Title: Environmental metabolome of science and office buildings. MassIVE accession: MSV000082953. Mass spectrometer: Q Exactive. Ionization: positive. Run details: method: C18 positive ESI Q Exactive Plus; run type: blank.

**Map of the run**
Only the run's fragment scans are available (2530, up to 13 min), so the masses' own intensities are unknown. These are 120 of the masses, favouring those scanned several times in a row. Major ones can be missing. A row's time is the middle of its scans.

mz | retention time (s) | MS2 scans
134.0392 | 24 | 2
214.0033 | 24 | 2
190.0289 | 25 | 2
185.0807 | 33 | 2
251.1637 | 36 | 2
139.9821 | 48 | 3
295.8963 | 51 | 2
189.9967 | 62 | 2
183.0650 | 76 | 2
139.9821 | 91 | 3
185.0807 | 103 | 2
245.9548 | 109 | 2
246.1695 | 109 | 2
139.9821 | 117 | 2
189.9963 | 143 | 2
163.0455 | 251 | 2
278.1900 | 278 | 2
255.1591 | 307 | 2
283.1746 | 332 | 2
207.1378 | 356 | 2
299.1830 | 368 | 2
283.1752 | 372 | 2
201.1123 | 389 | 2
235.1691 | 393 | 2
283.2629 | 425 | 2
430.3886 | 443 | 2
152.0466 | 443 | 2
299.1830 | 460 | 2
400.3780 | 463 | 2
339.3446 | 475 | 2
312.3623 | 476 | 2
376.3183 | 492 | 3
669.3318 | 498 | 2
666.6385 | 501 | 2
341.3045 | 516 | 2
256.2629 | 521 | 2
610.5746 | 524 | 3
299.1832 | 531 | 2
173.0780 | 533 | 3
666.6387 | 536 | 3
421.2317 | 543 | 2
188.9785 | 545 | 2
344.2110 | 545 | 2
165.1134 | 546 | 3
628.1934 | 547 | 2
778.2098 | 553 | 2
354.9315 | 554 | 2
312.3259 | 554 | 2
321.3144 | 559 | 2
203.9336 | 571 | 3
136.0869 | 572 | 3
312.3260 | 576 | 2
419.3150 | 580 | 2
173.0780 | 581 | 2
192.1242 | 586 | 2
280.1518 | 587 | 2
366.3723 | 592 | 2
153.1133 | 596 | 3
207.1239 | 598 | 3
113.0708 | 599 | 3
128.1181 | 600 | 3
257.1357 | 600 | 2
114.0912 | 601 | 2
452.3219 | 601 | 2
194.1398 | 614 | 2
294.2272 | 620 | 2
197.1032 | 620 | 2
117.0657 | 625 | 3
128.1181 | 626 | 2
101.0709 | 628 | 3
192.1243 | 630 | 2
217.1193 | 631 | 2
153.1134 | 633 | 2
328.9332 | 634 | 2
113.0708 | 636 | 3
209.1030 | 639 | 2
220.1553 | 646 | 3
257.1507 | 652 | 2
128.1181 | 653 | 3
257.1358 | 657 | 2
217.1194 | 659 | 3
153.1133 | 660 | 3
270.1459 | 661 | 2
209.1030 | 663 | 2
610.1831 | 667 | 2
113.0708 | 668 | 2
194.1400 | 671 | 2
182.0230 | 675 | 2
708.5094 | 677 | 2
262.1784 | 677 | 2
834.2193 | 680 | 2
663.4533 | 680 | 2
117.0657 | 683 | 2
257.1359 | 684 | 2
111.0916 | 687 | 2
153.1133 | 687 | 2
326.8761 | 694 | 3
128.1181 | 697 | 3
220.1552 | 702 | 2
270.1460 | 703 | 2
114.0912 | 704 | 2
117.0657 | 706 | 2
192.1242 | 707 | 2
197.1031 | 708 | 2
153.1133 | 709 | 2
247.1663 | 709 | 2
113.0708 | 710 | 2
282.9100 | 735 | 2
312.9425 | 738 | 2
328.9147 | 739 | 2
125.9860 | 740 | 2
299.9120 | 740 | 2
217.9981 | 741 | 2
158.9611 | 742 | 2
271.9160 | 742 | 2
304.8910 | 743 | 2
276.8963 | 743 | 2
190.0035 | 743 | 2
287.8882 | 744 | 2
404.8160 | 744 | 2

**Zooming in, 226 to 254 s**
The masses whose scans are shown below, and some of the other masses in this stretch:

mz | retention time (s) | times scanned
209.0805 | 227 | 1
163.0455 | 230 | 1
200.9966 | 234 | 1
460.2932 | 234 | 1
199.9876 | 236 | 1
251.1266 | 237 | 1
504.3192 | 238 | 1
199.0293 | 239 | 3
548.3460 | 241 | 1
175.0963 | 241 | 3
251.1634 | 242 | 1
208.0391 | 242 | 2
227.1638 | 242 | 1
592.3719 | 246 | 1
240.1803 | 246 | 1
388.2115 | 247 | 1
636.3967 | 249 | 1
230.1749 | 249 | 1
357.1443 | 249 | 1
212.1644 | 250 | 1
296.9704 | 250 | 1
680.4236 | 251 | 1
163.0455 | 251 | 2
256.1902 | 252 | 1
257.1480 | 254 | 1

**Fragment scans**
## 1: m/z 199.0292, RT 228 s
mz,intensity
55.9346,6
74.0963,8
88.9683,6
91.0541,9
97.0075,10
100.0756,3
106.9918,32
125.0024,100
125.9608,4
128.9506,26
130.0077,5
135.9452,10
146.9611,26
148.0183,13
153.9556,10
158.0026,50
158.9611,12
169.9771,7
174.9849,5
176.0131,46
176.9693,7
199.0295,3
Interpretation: Likely inorganic or metal-containing ion. A better scan would help confirm this.

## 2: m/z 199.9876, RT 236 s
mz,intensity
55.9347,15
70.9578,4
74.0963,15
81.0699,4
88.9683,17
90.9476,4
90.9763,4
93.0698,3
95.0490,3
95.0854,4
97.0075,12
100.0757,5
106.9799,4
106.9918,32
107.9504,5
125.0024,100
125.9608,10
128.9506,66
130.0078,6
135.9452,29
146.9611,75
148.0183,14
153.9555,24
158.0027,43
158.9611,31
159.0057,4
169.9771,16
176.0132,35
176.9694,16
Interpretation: Likely iron adduct ion: FeC5H8N2O3+.

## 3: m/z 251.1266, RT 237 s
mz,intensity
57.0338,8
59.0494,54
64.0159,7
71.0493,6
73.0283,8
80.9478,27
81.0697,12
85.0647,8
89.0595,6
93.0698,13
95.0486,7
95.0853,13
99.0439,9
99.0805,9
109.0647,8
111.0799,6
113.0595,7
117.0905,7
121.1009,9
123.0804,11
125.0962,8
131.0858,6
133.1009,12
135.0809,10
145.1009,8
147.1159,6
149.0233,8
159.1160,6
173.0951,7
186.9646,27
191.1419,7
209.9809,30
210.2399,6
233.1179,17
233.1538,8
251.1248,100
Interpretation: Low-mass fragments fit 145.1009 C11H13+, 133.1009 C10H13+, 131.0858 C10H11+, 125.0962 C8H13O+, 123.0804 C8H11O+, 121.1009 C9H13+, 117.0905 C6H13O2+, 113.0595 C6H9O2+, 111.0799 C7H11O+, 109.0647 C7H9O+, 99.0805 C6H11O+, 99.0439 C5H7O2+, 95.0853 C7H11+, 95.0486 C6H7O+, 93.0698 C7H9+, 89.0595 C4H9O2+, 85.0647 C5H9O+, 81.0697 C6H9+, 73.0283 C3H5O2+, 71.0493 C4H7O+, 59.0494 C3H7O+, 57.0338 C3H5O+.

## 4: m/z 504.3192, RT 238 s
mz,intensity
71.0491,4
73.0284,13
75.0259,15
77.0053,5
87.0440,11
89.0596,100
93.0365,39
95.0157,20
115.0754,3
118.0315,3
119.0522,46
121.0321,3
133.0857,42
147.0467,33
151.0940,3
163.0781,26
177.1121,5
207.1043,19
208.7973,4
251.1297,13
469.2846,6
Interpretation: Low-mass fragments fit 133.0857 C6H13O3+, 89.0596 C4H9O2+, 87.0440 C4H7O2+, 73.0284 C3H5O2+. Possible markers: 133.0857 (polyethylene glycol unit), 89.0596 (polyethylene glycol unit).

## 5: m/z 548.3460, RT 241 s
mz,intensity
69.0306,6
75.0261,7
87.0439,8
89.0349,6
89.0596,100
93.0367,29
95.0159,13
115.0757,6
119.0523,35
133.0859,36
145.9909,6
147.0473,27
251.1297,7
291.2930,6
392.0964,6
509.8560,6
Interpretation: Low-mass fragments fit 133.0859 C6H13O3+, 115.0757 C6H11O2+, 89.0596 C4H9O2+, 87.0439 C4H7O2+. Possible markers: 133.0859 (polyethylene glycol unit), 89.0596 (polyethylene glycol unit).

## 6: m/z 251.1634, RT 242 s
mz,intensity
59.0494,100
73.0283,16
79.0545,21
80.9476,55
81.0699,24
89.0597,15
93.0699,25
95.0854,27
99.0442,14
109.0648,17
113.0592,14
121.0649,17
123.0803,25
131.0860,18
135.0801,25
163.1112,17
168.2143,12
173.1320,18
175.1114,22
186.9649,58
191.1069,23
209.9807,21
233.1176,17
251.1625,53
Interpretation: Ion formula probably C15H23O3+.
Ranked candidates for C15H22O3 [M+H]+:
  Isonardosinone, CC1CCC=C2C(=O)C3OC3C(C(C)(C)O)C21C (8%)
  Lactardial, CC(CC1=C(C=O)COC1O)C1=CCC(C)(C)C1 (3%)
  something else (89%)
Peak assignments:
  251.1625 C15H23O3+ (precursor)
  191.1069 C12H15O2+ (loss of C3H8O)
  175.1114 C12H15O+ (loss of C3H8O2)
  173.1320 C13H17+ (loss of C2H6O3)
  163.1112 C11H15O+ (loss of C4H8O2)
  135.0801 C9H11O+
  131.0860 C10H11+
  123.0803 C8H11O+
  121.0649 C8H9O+
  113.0592 C6H9O2+
  109.0648 C7H9O+
  99.0442 C5H7O2+
  95.0854 C7H11+
  93.0699 C7H9+
  81.0699 C6H9+
  79.0545 C6H7+
  73.0283 C3H5O2+
  59.0494 C3H7O+

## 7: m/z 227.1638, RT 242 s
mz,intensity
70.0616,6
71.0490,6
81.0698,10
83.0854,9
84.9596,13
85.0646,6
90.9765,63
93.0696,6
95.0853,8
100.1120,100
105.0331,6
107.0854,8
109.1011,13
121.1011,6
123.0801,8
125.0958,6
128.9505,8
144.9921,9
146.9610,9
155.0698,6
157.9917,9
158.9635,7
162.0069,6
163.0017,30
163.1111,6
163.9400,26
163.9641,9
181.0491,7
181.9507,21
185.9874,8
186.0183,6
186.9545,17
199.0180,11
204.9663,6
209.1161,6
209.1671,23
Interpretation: Ion formula probably C13H23O3+. Some main peaks are unassigned, so the spectrum may be mixed.

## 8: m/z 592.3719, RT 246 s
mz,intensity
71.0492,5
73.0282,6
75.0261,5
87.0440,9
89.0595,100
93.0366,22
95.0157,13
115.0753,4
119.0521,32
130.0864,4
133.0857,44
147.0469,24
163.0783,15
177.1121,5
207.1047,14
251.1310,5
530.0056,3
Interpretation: Low-mass fragments fit 133.0857 C6H13O3+, 89.0595 C4H9O2+, 87.0440 C4H7O2+, 73.0282 C3H5O2+, 71.0492 C4H7O+. Possible markers: 133.0857 (polyethylene glycol unit), 89.0595 (polyethylene glycol unit).

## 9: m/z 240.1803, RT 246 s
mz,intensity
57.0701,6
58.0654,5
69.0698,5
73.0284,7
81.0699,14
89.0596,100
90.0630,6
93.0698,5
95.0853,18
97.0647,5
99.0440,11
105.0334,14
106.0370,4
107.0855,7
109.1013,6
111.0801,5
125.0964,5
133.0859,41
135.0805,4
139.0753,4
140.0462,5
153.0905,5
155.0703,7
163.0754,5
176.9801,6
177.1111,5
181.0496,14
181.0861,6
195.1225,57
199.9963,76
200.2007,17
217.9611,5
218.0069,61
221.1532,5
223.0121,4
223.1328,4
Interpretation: C10H26NO5+; most likely C10H22O5 as [M+NH4]+. No structure assigned.

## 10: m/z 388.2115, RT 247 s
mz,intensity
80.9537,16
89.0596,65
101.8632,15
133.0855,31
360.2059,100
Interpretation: Low-mass fragments fit 133.0855 C6H13O3+, 89.0596 C4H9O2+. Possible markers: 133.0855 (polyethylene glycol unit), 89.0596 (polyethylene glycol unit).

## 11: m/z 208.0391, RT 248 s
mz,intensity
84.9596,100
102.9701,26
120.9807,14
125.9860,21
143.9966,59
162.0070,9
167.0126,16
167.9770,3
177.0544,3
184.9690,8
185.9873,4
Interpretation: Likely calcium adduct ion: CaC7H10N3O2+.

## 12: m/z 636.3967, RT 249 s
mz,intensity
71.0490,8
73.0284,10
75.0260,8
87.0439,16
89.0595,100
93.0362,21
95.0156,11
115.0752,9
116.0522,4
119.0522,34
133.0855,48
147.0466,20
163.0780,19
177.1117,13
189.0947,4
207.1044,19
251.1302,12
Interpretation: Low-mass fragments fit 133.0855 C6H13O3+, 115.0752 C6H11O2+, 89.0595 C4H9O2+, 87.0439 C4H7O2+, 73.0284 C3H5O2+, 71.0490 C4H7O+. Possible markers: 133.0855 (polyethylene glycol unit), 89.0595 (polyethylene glycol unit).

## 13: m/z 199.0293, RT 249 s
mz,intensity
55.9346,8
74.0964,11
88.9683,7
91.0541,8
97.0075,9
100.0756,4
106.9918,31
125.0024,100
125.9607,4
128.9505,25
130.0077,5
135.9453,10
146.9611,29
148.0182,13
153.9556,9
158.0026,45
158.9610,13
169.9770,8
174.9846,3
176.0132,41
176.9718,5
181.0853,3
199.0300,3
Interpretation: Likely inorganic or metal-containing ion. A better scan would help confirm this.

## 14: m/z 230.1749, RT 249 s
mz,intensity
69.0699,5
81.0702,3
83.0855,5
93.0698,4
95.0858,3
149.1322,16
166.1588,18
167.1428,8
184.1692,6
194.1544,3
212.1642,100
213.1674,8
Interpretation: C12H24NO3+; most likely C12H23NO3 as [M+H]+. No structure assigned.
Ranked candidates for C12H23NO3 [M+H]+:
  12-amino-12-oxododecanoic acid, NC(=O)CCCCCCCCCCC(=O)O (in silico) (21%)
  something else (79%)
Peak assignments:
  212.1642 C12H22NO2+ (loss of H2O)
  184.1692 C11H22NO+ (loss of CH2O2)
  167.1428 C11H19O+ (loss of CH5NO2)
  166.1588 C11H20N+ (loss of CH2O2 + H2O)
  149.1322 C11H17+
  83.0855 C6H11+
  69.0699 C5H9+

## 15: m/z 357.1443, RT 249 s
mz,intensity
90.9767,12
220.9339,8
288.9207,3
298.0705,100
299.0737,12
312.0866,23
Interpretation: Candidate ion formulas, none certain: C19H21N2O5+, score 0.68. If right, neutral C19H20N2O5, [M+H]+. If C19H21N2O5+: fragments: 312.0866 C17H14NO5+, 298.0705 C16H12NO5+. Mass differences fit C2H7N to 312.0866, C3H9N to 298.0705.

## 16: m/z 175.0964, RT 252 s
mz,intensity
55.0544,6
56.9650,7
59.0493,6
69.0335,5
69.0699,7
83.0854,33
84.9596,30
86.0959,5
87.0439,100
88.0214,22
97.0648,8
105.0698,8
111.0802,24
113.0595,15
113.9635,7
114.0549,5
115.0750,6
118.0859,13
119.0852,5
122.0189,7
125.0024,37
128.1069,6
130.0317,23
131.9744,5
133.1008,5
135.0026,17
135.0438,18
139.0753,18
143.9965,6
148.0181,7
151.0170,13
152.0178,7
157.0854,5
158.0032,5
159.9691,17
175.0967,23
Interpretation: C8H15O4+; most likely C8H14O4 as [M+H]+. No structure assigned.
Peak assignments:
  175.0967 C8H15O4+ (precursor)
  157.0854 C8H13O3+ (loss of H2O)
  139.0753 C8H11O2+ (loss of 2 H2O)
  115.0750 C6H11O2+ (loss of C2H4O2)
  113.0595 C6H9O2+ (loss of C2H6O2)
  111.0802 C7H11O+ (loss of CH2O2 + H2O)
  97.0648 C6H9O+ (loss of C2H6O3)
  87.0439 C4H7O2+ (loss of C4H8O2)
  83.0854 C6H11+ (loss of C2H4O4)
  69.0699 C5H9+
  69.0335 C4H5O+
  59.0493 C3H7O+
  55.0544 C4H7+

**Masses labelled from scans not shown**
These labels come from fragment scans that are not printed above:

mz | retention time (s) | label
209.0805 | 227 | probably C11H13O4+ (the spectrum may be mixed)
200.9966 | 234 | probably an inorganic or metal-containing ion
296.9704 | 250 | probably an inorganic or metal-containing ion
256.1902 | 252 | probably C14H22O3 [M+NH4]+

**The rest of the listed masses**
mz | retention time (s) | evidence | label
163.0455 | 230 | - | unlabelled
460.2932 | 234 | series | probably an ethoxylated polymer, in a series 44.026 Da apart in neutral mass
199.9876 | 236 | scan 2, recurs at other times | probably an iron adduct ion (perhaps background, or a peak's tail)
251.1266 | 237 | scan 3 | unlabelled
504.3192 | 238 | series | probably an ethoxylated polymer, in a series 44.026 Da apart in neutral mass
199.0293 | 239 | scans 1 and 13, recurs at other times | probably an inorganic or metal-containing ion (perhaps background, or a peak's tail)
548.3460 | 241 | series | probably an ethoxylated polymer, in a series 44.026 Da apart in neutral mass
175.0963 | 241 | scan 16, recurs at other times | probably C8H14O4 [M+H]+ (perhaps background, or a peak's tail)
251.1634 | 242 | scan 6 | tentatively C15H23O3+
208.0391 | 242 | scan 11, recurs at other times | probably a calcium adduct ion (perhaps background, or a peak's tail)
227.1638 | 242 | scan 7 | tentatively C13H23O3+ (the spectrum may be mixed)
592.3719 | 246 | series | probably an ethoxylated polymer, in a series 44.026 Da apart in neutral mass
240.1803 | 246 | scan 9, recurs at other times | probably C10H22O5 [M+NH4]+ (perhaps background, or a peak's tail)
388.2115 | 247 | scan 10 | unlabelled
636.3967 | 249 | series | probably an ethoxylated polymer, in a series 44.026 Da apart in neutral mass
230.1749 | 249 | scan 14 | probably C12H23NO3 [M+H]+
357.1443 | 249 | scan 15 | unlabelled
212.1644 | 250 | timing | probably [M+H-H2O]+ of the molecule that gives 230.1749 (C12H23NO3)
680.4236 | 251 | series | probably an ethoxylated polymer, in a series 44.026 Da apart in neutral mass
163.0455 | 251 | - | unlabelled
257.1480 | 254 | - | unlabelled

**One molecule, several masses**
- At 249 s, 2 masses probably come from one molecule, C12H23NO3: 230.1749 [M+H]+ and 212.1644 [M+H-H2O]+.